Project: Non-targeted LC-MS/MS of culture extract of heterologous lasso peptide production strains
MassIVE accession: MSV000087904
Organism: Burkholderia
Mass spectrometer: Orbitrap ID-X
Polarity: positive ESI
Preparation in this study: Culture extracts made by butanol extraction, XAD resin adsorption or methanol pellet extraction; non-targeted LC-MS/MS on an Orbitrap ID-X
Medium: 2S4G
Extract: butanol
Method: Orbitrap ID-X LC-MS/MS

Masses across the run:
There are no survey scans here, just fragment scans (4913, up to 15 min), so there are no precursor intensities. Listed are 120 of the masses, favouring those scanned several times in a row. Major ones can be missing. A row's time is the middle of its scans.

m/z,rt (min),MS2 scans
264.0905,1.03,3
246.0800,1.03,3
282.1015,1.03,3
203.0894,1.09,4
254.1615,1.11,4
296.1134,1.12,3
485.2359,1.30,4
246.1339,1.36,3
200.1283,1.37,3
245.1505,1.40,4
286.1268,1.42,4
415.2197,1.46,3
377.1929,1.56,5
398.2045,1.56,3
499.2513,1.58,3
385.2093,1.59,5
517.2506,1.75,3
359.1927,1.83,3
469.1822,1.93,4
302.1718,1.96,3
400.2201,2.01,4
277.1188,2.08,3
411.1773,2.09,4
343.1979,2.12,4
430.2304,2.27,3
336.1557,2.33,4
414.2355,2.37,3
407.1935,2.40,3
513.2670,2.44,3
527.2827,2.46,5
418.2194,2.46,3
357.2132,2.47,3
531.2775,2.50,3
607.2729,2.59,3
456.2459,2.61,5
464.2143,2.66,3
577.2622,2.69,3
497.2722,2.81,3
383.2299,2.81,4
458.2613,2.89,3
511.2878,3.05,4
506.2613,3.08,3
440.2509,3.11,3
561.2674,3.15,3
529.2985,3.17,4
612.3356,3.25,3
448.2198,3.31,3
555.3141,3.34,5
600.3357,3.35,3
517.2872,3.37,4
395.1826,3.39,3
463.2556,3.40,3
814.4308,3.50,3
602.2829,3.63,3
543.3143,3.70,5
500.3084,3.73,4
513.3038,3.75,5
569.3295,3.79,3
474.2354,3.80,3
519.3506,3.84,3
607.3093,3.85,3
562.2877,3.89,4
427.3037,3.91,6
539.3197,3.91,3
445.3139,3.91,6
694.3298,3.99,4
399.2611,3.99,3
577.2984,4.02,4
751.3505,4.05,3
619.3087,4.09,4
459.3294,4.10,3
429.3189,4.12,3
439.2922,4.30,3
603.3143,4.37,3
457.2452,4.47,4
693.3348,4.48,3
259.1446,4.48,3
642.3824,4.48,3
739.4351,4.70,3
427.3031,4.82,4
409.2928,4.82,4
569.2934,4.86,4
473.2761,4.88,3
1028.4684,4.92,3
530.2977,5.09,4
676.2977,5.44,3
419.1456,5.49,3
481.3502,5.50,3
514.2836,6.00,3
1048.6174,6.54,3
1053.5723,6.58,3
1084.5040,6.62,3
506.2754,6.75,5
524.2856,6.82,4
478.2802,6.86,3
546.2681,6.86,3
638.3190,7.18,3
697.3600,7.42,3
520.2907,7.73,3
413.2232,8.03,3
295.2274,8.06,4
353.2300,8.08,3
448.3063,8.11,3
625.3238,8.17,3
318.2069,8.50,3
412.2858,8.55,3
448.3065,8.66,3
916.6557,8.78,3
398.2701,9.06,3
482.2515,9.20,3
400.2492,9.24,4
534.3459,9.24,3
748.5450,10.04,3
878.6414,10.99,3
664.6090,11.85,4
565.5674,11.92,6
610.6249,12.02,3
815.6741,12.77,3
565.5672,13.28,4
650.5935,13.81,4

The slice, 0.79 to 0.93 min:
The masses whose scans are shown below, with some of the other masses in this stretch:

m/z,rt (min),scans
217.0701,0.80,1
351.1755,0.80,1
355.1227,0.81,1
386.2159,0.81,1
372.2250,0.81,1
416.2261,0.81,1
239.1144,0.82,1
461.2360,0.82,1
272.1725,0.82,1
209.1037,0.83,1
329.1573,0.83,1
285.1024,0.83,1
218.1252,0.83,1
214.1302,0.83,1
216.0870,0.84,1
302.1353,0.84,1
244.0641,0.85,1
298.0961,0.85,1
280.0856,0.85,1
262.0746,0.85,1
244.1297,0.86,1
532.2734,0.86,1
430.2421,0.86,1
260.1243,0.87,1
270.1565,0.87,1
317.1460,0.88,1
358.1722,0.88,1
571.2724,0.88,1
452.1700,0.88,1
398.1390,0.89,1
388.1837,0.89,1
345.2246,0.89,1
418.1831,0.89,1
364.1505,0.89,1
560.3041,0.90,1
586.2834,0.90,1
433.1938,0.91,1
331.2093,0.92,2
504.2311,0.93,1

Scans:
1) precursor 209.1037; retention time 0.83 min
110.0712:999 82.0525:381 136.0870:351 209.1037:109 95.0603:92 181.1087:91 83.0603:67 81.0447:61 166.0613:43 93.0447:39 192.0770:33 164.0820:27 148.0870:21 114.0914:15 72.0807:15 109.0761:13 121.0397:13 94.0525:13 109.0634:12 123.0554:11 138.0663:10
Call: Ion formula C9H13N4O2+; adduct and structure open. Class: Carboxylic acids and derivatives.
Peaks:
- 209.1037 C9H13N4O2+ (precursor)
- 181.1087 C8H13N4O+
- 166.0613 C7H8N3O2+
- 136.0870 C7H10N3+
- 110.0712 C5H8N3+
- 95.0603 C5H7N2+
- 83.0603 C4H7N2+
- 81.0447 C4H5N2+

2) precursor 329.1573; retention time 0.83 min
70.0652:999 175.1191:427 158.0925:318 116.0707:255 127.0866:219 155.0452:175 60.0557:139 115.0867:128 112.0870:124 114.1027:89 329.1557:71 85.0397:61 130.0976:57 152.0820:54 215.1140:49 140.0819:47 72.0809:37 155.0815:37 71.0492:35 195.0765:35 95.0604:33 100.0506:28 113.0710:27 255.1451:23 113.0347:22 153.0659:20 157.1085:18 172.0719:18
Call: Likely formula C12H20N6O5 ([M+H]+, ion C12H21N6O5+).
Peaks:
- 329.1557 C12H21N6O5+ (precursor)
- 215.1140 C8H15N4O3+
- 175.1191 C6H15N4O2+
- 158.0925 C6H12N3O2+
- 155.0452 C6H7N2O3+
- 152.0820 C7H10N3O+
- 140.0819 C6H10N3O+
- 130.0976 C5H12N3O+
- 127.0866 C6H11N2O+
- 116.0707 C5H10NO2+
- 115.0867 C5H11N2O+
- 114.1027 C5H12N3+
- 112.0870 C5H10N3+
- 85.0397 C3H5N2O+
- 70.0652 C4H8N+

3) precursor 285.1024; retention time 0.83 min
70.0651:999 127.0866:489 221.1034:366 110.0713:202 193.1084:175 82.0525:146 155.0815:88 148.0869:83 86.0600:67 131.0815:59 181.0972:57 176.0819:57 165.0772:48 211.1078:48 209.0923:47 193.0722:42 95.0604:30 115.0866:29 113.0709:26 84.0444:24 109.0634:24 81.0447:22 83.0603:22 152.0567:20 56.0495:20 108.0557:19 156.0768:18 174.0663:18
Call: By mass alone: 155.0815 C7H11N2O2+, 148.0869 C8H10N3+, 131.0815 C5H11N2O2+, 127.0866 C6H11N2O+, 110.0713 C5H8N3+, 86.0600 C4H8NO+, 70.0651 C4H8N+. Ranked ion formulas (unconfirmed): C11H17N4O3S+ 0.27. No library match.

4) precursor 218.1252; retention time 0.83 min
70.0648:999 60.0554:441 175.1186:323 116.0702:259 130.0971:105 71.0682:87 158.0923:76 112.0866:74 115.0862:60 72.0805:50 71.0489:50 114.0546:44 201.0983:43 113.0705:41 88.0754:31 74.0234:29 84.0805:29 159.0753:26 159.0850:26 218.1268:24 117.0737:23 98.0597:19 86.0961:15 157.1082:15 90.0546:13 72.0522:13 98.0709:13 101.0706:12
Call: Likely formula C7H15N5O3 ([M+H]+, ion C7H16N5O3+). Class: Carboxylic acids and derivatives.
Peaks:
- 218.1268 C7H16N5O3+ (precursor)
- 201.0983 C7H13N4O3+
- 175.1186 C6H15N4O2+
- 158.0923 C6H12N3O2+
- 130.0971 C5H12N3O+
- 116.0702 C5H10NO2+
- 115.0862 C5H11N2O+
- 114.0546 C5H8NO2+
- 113.0705 C5H9N2O+
- 112.0866 C5H10N3+
- 72.0805 C4H10N+
- 71.0489 C4H7O+
- 70.0648 C4H8N+
Possible structures for C7H15N5O3 [M+H]+ (probability):
- 0.49 NC(=O)NC(CCCN=C(N)N)C(=O)O
- 0.51 something else

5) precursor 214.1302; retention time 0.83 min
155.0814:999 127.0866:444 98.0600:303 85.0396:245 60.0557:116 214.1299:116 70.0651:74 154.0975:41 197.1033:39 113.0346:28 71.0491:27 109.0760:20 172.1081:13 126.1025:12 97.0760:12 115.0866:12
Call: Ion formula C8H16N5O2+; adduct and structure open. Class: Carboxylic acids and derivatives.
Peaks:
- 214.1299 C8H16N5O2+ (precursor)
- 155.0814 C7H11N2O2+
- 154.0975 C7H12N3O+
- 127.0866 C6H11N2O+
- 98.0600 C5H8NO+
- 85.0396 C3H5N2O+
- 70.0651 C4H8N+

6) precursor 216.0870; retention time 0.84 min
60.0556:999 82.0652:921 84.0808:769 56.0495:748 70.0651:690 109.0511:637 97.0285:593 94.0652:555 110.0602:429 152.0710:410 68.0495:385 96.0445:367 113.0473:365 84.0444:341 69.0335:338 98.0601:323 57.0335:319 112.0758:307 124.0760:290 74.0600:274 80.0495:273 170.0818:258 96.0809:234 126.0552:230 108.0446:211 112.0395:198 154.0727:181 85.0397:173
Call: Likely formula C9H13NO5 ([M+H]+, ion C9H14NO5+). A better scan would help confirm this.
Peaks:
- 170.0818 C8H12NO3+
- 152.0710 C8H10NO2+
- 126.0552 C6H8NO2+
- 124.0760 C7H10NO+
- 112.0758 C6H10NO+
- 112.0395 C5H6NO2+
- 110.0602 C6H8NO+
- 108.0446 C6H6NO+
- 98.0601 C5H8NO+
- 97.0285 C5H5O2+
- 96.0809 C6H10N+
- 96.0445 C5H6NO+
- 94.0652 C6H8N+
- 84.0808 C5H10N+
- 84.0444 C4H6NO+
- 82.0652 C5H8N+
- 80.0495 C5H6N+
- 74.0600 C3H8NO+
- 70.0651 C4H8N+
- 69.0335 C4H5O+
- 68.0495 C4H6N+
- 57.0335 C3H5O+
- 56.0495 C3H6N+

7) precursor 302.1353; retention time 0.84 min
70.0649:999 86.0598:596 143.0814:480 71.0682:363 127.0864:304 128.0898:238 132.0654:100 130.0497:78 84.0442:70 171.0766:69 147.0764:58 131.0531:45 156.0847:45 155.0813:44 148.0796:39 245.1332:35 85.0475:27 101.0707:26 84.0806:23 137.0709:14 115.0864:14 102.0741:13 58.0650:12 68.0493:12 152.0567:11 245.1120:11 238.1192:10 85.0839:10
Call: Likely formula C12H19N3O6 ([M+H]+, ion C12H20N3O6+).
Peaks:
- 171.0766 C7H11N2O3+
- 155.0813 C7H11N2O2+
- 147.0764 C5H11N2O3+
- 143.0814 C6H11N2O2+
- 132.0654 C5H10NO3+
- 130.0497 C5H8NO3+
- 127.0864 C6H11N2O+
- 86.0598 C4H8NO+
- 84.0442 C4H6NO+
- 70.0649 C4H8N+
Possible structures for C12H19N3O6 [M+H]+ (probability):
- 0.41 Glypromate, NCC(=O)N1CCCC1C(=O)NC(CCC(=O)O)C(=O)O
- 0.09 Pro-Gly-Glu, O=C(O)CCC(NC(=O)CNC(=O)C1CCCN1)C(=O)O
- 0.03 NCC(=O)N1CC(O)CC1C(=O)N1CC(O)CC1C(=O)O
- 0.03 O=C(NCC(=O)N1CC(O)CC1C(=O)O)C1CC(O)CN1
- 0.03 Gly-Glu-Pro, NCC(=O)NC(CCC(=O)O)C(=O)N1CCCC1C(=O)O
- 0.41 something else

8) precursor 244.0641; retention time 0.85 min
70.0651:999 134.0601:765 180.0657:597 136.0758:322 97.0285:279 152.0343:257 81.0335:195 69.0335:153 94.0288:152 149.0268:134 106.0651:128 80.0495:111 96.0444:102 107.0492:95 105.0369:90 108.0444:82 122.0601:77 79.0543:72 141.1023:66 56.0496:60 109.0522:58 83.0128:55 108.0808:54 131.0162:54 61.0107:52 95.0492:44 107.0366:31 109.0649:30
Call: Ranked ion formulas (unconfirmed): C10H14NO4S+ 0.87. If right, neutral C10H13NO4S, [M+H]+. Assuming C10H14NO4S+: assigned ions: 180.0657 C9H10NO3+, 152.0343 C7H6NO3+, 149.0268 C5H9O3S+, 136.0758 C8H10NO+, 134.0601 C8H8NO+, 131.0162 C5H7O2S+, 122.0601 C7H8NO+, 108.0808 C7H10N+, 108.0444 C6H6NO+, 107.0492 C7H7O+, 106.0651 C7H8N+, 105.0369 C4H9OS+, 97.0285 C5H5O2+, 96.0444 C5H6NO+, 95.0492 C6H7O+, 94.0288 C5H4NO+, 83.0128 C4H3O2+, 81.0335 C5H5O+, 80.0495 C5H6N+, 79.0543 C6H7+, 70.0651 C4H8N+, 69.0335 C4H5O+, 61.0107 C2H5S+, 56.0496 C3H6N+. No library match.

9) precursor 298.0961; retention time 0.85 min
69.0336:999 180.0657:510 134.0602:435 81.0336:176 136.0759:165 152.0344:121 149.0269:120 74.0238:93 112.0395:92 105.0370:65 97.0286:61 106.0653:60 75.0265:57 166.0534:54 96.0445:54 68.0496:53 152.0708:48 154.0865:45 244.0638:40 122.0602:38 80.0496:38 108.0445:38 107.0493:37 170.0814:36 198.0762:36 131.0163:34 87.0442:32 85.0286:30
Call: Likely formula C10H19NO7S ([M+H]+, ion C10H20NO7S+).
Peaks:
- 244.0638 C10H14NO4S+
- 180.0657 C9H10NO3+
- 166.0534 C5H12NO3S+
- 154.0865 C8H12NO2+
- 152.0708 C8H10NO2+
- 152.0344 C7H6NO3+
- 149.0269 C5H9O3S+
- 136.0759 C8H10NO+
- 134.0602 C8H8NO+
- 112.0395 C5H6NO2+
- 106.0653 C7H8N+
- 105.0370 C4H9OS+
- 97.0286 C5H5O2+
- 96.0445 C5H6NO+
- 81.0336 C5H5O+
- 75.0265 C3H7S+
- 74.0238 C2H4NO2+
- 69.0336 C4H5O+
- 68.0496 C4H6N+

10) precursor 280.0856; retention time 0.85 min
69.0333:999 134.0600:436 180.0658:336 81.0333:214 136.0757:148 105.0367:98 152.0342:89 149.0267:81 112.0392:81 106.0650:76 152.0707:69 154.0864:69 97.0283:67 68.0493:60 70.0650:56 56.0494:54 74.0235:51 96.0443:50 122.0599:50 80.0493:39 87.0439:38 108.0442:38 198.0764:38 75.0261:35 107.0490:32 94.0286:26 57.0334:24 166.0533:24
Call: Elutes with scan 9, and the two masses fit one molecule, C10H19NO7S, as [M+H]+ there and [M+H-H2O]+ here. The ion is then C10H18NO6S+.
Peaks:
- 180.0658 C9H10NO3+
- 154.0864 C8H12NO2+
- 152.0707 C8H10NO2+
- 152.0342 C7H6NO3+
- 149.0267 C5H9O3S+
- 136.0757 C8H10NO+
- 134.0600 C8H8NO+
- 122.0599 C7H8NO+
- 112.0392 C5H6NO2+
- 106.0650 C7H8N+
- 105.0367 C4H9OS+
- 97.0283 C5H5O2+
- 96.0443 C5H6NO+
- 81.0333 C5H5O+
- 74.0235 C2H4NO2+
- 70.0650 C4H8N+
- 69.0333 C4H5O+
- 68.0493 C4H6N+
- 56.0494 C3H6N+

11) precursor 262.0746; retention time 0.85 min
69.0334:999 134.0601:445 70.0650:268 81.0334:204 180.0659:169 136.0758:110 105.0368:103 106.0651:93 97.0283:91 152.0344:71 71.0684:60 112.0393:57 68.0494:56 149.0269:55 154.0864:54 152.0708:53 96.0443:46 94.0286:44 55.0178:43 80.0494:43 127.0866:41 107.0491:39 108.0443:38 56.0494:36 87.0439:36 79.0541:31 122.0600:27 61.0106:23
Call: Comes out with scan 9, and together they fit one molecule, C10H19NO7S, as [M+H]+ there and [M+H-2H2O]+ here. That would make the ion C10H16NO5S+.
Peaks:
- 180.0659 C9H10NO3+
- 154.0864 C8H12NO2+
- 152.0708 C8H10NO2+
- 152.0344 C7H6NO3+
- 149.0269 C5H9O3S+
- 136.0758 C8H10NO+
- 134.0601 C8H8NO+
- 112.0393 C5H6NO2+
- 106.0651 C7H8N+
- 105.0368 C4H9OS+
- 97.0283 C5H5O2+
- 96.0443 C5H6NO+
- 94.0286 C5H4NO+
- 81.0334 C5H5O+
- 80.0494 C5H6N+
- 70.0650 C4H8N+
- 69.0334 C4H5O+
- 68.0494 C4H6N+
- 55.0178 C3H3O+

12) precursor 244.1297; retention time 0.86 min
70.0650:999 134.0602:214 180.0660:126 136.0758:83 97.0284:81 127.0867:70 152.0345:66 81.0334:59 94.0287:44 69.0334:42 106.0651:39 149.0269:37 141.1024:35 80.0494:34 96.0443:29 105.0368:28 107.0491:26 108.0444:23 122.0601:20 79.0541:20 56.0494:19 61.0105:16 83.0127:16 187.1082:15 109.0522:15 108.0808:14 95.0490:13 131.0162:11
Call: Tentative composition C10H18N3O4+.
Peaks:
- 180.0660 C9H10NO3+
- 152.0345 C7H6NO3+
- 136.0758 C8H10NO+
- 134.0602 C8H8NO+
- 127.0867 C6H11N2O+
- 97.0284 C5H5O2+
- 94.0287 C5H4NO+
- 81.0334 C5H5O+
- 70.0650 C4H8N+
- 69.0334 C4H5O+
Possible structures for C10H17N3O4 [M+H]+ (probability):
- 0.21 Gly-Pro-Ala, CC(NC(=O)C1CCCN1C(=O)CN)C(=O)O
- 0.04 Pro-Gly-Ala, CC(NC(=O)CNC(=O)C1CCCN1)C(=O)O
- 0.75 something else

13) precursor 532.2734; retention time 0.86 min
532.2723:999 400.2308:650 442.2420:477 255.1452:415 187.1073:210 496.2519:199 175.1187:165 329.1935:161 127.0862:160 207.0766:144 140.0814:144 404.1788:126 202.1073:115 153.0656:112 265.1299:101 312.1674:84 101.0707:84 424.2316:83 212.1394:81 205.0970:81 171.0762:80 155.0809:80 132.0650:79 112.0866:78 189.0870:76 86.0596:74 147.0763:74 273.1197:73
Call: Neutral losses: 2 H2O to 496.2519, C5H8O4 to 400.2308, C8H13NO5 to 329.1935. By mass alone: 171.0762 C7H11N2O3+, 153.0656 C7H9N2O2+, 147.0763 C5H11N2O3+, 140.0814 C6H10N3O+, 132.0650 C5H10NO3+, 112.0866 C5H10N3+, 101.0707 C4H9N2O+, 86.0596 C4H8NO+. No confident formula. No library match.

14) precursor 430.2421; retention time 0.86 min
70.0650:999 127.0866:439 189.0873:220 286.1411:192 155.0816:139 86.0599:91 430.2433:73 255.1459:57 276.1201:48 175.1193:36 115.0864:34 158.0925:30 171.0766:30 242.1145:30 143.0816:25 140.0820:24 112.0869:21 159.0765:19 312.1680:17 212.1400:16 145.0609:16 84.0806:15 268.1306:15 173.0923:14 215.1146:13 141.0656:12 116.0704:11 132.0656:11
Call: Tentative composition C17H32N7O6+.
Peaks:
- 430.2433 C17H32N7O6+ (precursor)
- 276.1201 C10H18N3O6+
- 255.1459 C11H19N4O3+
- 189.0873 C7H13N2O4+
- 155.0816 C7H11N2O2+
- 127.0866 C6H11N2O+
- 86.0599 C4H8NO+
- 70.0650 C4H8N+

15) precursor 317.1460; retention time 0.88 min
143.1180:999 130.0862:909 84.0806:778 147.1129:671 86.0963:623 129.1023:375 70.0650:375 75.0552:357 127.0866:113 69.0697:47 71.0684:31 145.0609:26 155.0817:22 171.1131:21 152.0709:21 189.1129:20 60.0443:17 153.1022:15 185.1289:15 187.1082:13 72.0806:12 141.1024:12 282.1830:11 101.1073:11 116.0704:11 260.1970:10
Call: Tentative composition C12H21N4O6+.
Peaks:
- 147.1129 C6H15N2O2+
- 143.1180 C7H15N2O+
- 130.0862 C6H12NO2+
- 129.1023 C6H13N2O+
- 127.0866 C6H11N2O+
- 86.0963 C5H12N+
- 84.0806 C5H10N+
- 75.0552 C2H7N2O+
- 70.0650 C4H8N+
- 69.0697 C5H9+

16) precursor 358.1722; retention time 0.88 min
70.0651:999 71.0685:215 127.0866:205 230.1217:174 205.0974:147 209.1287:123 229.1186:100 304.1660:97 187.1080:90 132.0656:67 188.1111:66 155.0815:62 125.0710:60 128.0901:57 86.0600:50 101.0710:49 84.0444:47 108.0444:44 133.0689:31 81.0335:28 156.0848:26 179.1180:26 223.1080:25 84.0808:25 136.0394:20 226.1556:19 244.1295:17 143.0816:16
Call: Likely formula C14H23N5O6 ([M+H]+, ion C14H24N5O6+). A better scan would help confirm this.
Peaks:
- 229.1186 C10H17N2O4+
- 209.1287 C11H17N2O2+
- 205.0974 C11H13N2O2+
- 187.1080 C8H15N2O3+
- 155.0815 C7H11N2O2+
- 132.0656 C5H10NO3+
- 127.0866 C6H11N2O+
- 125.0710 C6H9N2O+
- 108.0444 C6H6NO+
- 101.0710 C4H9N2O+
- 86.0600 C4H8NO+
- 84.0444 C4H6NO+
- 70.0651 C4H8N+
Possible structures for C14H23N5O6 [M+H]+ (probability):
- 0.15 NCC(=O)N1CCCC1C(=O)NC(CCC(N)=O)C(=O)NCC(=O)O (in silico)
- 0.85 something else

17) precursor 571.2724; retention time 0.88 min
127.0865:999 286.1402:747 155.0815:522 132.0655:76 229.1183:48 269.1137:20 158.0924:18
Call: Tentative composition C24H39N6O10+. This ion alone may not settle the call.
Peaks:
- 286.1402 C12H20N3O5+
- 229.1183 C10H17N2O4+
- 155.0815 C7H11N2O2+
- 132.0655 C5H10NO3+
- 127.0865 C6H11N2O+

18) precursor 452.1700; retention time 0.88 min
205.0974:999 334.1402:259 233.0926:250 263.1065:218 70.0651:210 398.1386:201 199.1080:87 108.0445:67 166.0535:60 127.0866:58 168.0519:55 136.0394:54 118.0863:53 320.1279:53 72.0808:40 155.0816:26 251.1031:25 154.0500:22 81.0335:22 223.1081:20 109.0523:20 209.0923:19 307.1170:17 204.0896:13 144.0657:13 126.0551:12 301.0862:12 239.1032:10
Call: Tentative composition C20H27ClN5O5+.
Peaks:
- 398.1386 C20H21ClN5O2+
- 334.1402 C16H20N3O5+
- 320.1279 C15H19ClN5O+
- 233.0926 C12H13N2O3+
- 205.0974 C11H13N2O2+
- 199.1080 C9H15N2O3+
- 168.0519 C5H6N5O2+
- 127.0866 C6H11N2O+
- 118.0863 C5H12NO2+
- 108.0445 C6H6NO+
- 72.0808 C4H10N+
- 70.0651 C4H8N+

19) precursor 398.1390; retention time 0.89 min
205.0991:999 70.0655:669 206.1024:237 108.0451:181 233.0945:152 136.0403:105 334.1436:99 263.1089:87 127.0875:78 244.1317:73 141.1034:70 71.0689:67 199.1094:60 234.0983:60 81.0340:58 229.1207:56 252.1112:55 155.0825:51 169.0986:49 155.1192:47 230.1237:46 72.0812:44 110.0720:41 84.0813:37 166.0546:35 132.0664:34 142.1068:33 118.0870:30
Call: By mass alone: 81.0340 C5H5O+, 70.0655 C4H8N+. No confident formula. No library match.

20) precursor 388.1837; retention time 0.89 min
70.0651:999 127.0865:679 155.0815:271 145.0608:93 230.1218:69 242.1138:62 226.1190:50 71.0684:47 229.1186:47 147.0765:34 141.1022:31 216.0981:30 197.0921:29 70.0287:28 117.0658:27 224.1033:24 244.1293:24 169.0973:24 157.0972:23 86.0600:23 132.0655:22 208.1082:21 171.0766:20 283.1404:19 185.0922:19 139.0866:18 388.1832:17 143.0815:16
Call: Likely formula C15H25N5O7 ([M+H]+, ion C15H26N5O7+). Class: Polypeptides.
Peaks:
- 388.1832 C15H26N5O7+ (precursor)
- 242.1138 C10H16N3O4+
- 229.1186 C10H17N2O4+
- 226.1190 C10H16N3O3+
- 155.0815 C7H11N2O2+
- 145.0608 C5H9N2O3+
- 127.0865 C6H11N2O+
- 70.0651 C4H8N+

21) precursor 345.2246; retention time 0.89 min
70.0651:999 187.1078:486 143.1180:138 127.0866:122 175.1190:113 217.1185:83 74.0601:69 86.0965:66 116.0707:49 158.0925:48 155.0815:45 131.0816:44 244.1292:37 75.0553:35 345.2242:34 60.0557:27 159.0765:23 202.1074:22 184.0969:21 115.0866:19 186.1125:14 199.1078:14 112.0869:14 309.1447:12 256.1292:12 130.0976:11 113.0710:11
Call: Likely formula C14H28N6O4 ([M+H]+, ion C14H29N6O4+).
Peaks:
- 345.2242 C14H29N6O4+ (precursor)
- 217.1185 C9H17N2O4+
- 187.1078 C8H15N2O3+
- 175.1190 C6H15N4O2+
- 158.0925 C6H12N3O2+
- 155.0815 C7H11N2O2+
- 143.1180 C7H15N2O+
- 131.0816 C5H11N2O2+
- 127.0866 C6H11N2O+
- 116.0707 C5H10NO2+
- 86.0965 C5H12N+
- 74.0601 C3H8NO+
- 70.0651 C4H8N+

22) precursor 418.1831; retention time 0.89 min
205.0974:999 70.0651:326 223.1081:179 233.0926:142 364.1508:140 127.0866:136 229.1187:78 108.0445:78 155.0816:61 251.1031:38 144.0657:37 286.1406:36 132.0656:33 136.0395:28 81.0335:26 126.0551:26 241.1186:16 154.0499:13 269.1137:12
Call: Neutral losses: 3 H2O to 364.1508. By mass alone: 155.0816 C7H11N2O2+, 127.0866 C6H11N2O+, 108.0445 C6H6NO+, 70.0651 C4H8N+. Ranked ion formulas (unconfirmed): C17H28N3O9+ 0.25. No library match.

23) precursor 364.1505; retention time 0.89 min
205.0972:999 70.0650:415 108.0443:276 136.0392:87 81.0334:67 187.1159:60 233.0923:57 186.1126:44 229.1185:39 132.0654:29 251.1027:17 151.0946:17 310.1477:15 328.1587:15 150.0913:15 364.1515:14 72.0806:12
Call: Ranked ion formulas (unconfirmed): C17H22N3O6+ 0.87. If right, neutral C17H21N3O6, [M+H]+. Assuming C17H22N3O6+: assigned ions: 233.0923 C12H13N2O3+, 205.0972 C11H13N2O2+, 186.1126 C9H16NO3+, 136.0392 C7H6NO2+, 108.0443 C6H6NO+, 81.0334 C5H5O+, 70.0650 C4H8N+. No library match.

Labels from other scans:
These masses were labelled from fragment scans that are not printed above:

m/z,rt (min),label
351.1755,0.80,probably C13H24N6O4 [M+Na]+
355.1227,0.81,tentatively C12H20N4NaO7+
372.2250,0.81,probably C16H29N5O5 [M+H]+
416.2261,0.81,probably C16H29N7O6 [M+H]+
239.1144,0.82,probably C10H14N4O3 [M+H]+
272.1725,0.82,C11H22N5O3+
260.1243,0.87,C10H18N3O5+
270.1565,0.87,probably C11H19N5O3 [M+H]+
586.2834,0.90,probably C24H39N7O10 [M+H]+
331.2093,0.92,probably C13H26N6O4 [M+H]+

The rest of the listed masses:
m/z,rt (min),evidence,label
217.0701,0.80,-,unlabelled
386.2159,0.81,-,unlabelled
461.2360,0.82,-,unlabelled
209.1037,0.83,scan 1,C9H13N4O2+
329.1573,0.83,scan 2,probably C12H20N6O5 [M+H]+
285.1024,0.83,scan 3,unlabelled
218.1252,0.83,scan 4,probably C7H15N5O3 [M+H]+
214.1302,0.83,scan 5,C8H16N5O2+
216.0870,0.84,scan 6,probably C9H13NO5 [M+H]+
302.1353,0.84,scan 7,probably C12H19N3O6 [M+H]+
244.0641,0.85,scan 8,unlabelled
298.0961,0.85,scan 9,probably C10H19NO7S [M+H]+
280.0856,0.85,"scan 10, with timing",probably [M+H-H2O]+ of the molecule that gives 298.0961 (C10H19NO7S)
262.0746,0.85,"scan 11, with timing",probably [M+H-2H2O]+ of the molecule that gives 298.0961 (C10H19NO7S)
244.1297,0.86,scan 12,tentatively C10H18N3O4+
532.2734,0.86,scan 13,unlabelled
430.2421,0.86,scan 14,tentatively C17H32N7O6+
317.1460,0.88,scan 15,tentatively C12H21N4O6+
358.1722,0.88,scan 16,probably C14H23N5O6 [M+H]+
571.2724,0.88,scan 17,tentatively C24H39N6O10+
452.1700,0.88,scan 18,tentatively C20H27ClN5O5+
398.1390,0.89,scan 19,unlabelled
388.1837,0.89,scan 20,probably C15H25N5O7 [M+H]+
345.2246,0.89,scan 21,probably C14H28N6O4 [M+H]+
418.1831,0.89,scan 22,unlabelled
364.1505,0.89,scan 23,unlabelled
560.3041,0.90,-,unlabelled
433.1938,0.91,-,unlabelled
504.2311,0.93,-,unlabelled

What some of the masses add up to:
- At 0.85 min, 3 masses probably come from one molecule, C10H19NO7S: 298.0961 [M+H]+, 280.0856 [M+H-H2O]+ and 262.0746 [M+H-2H2O]+.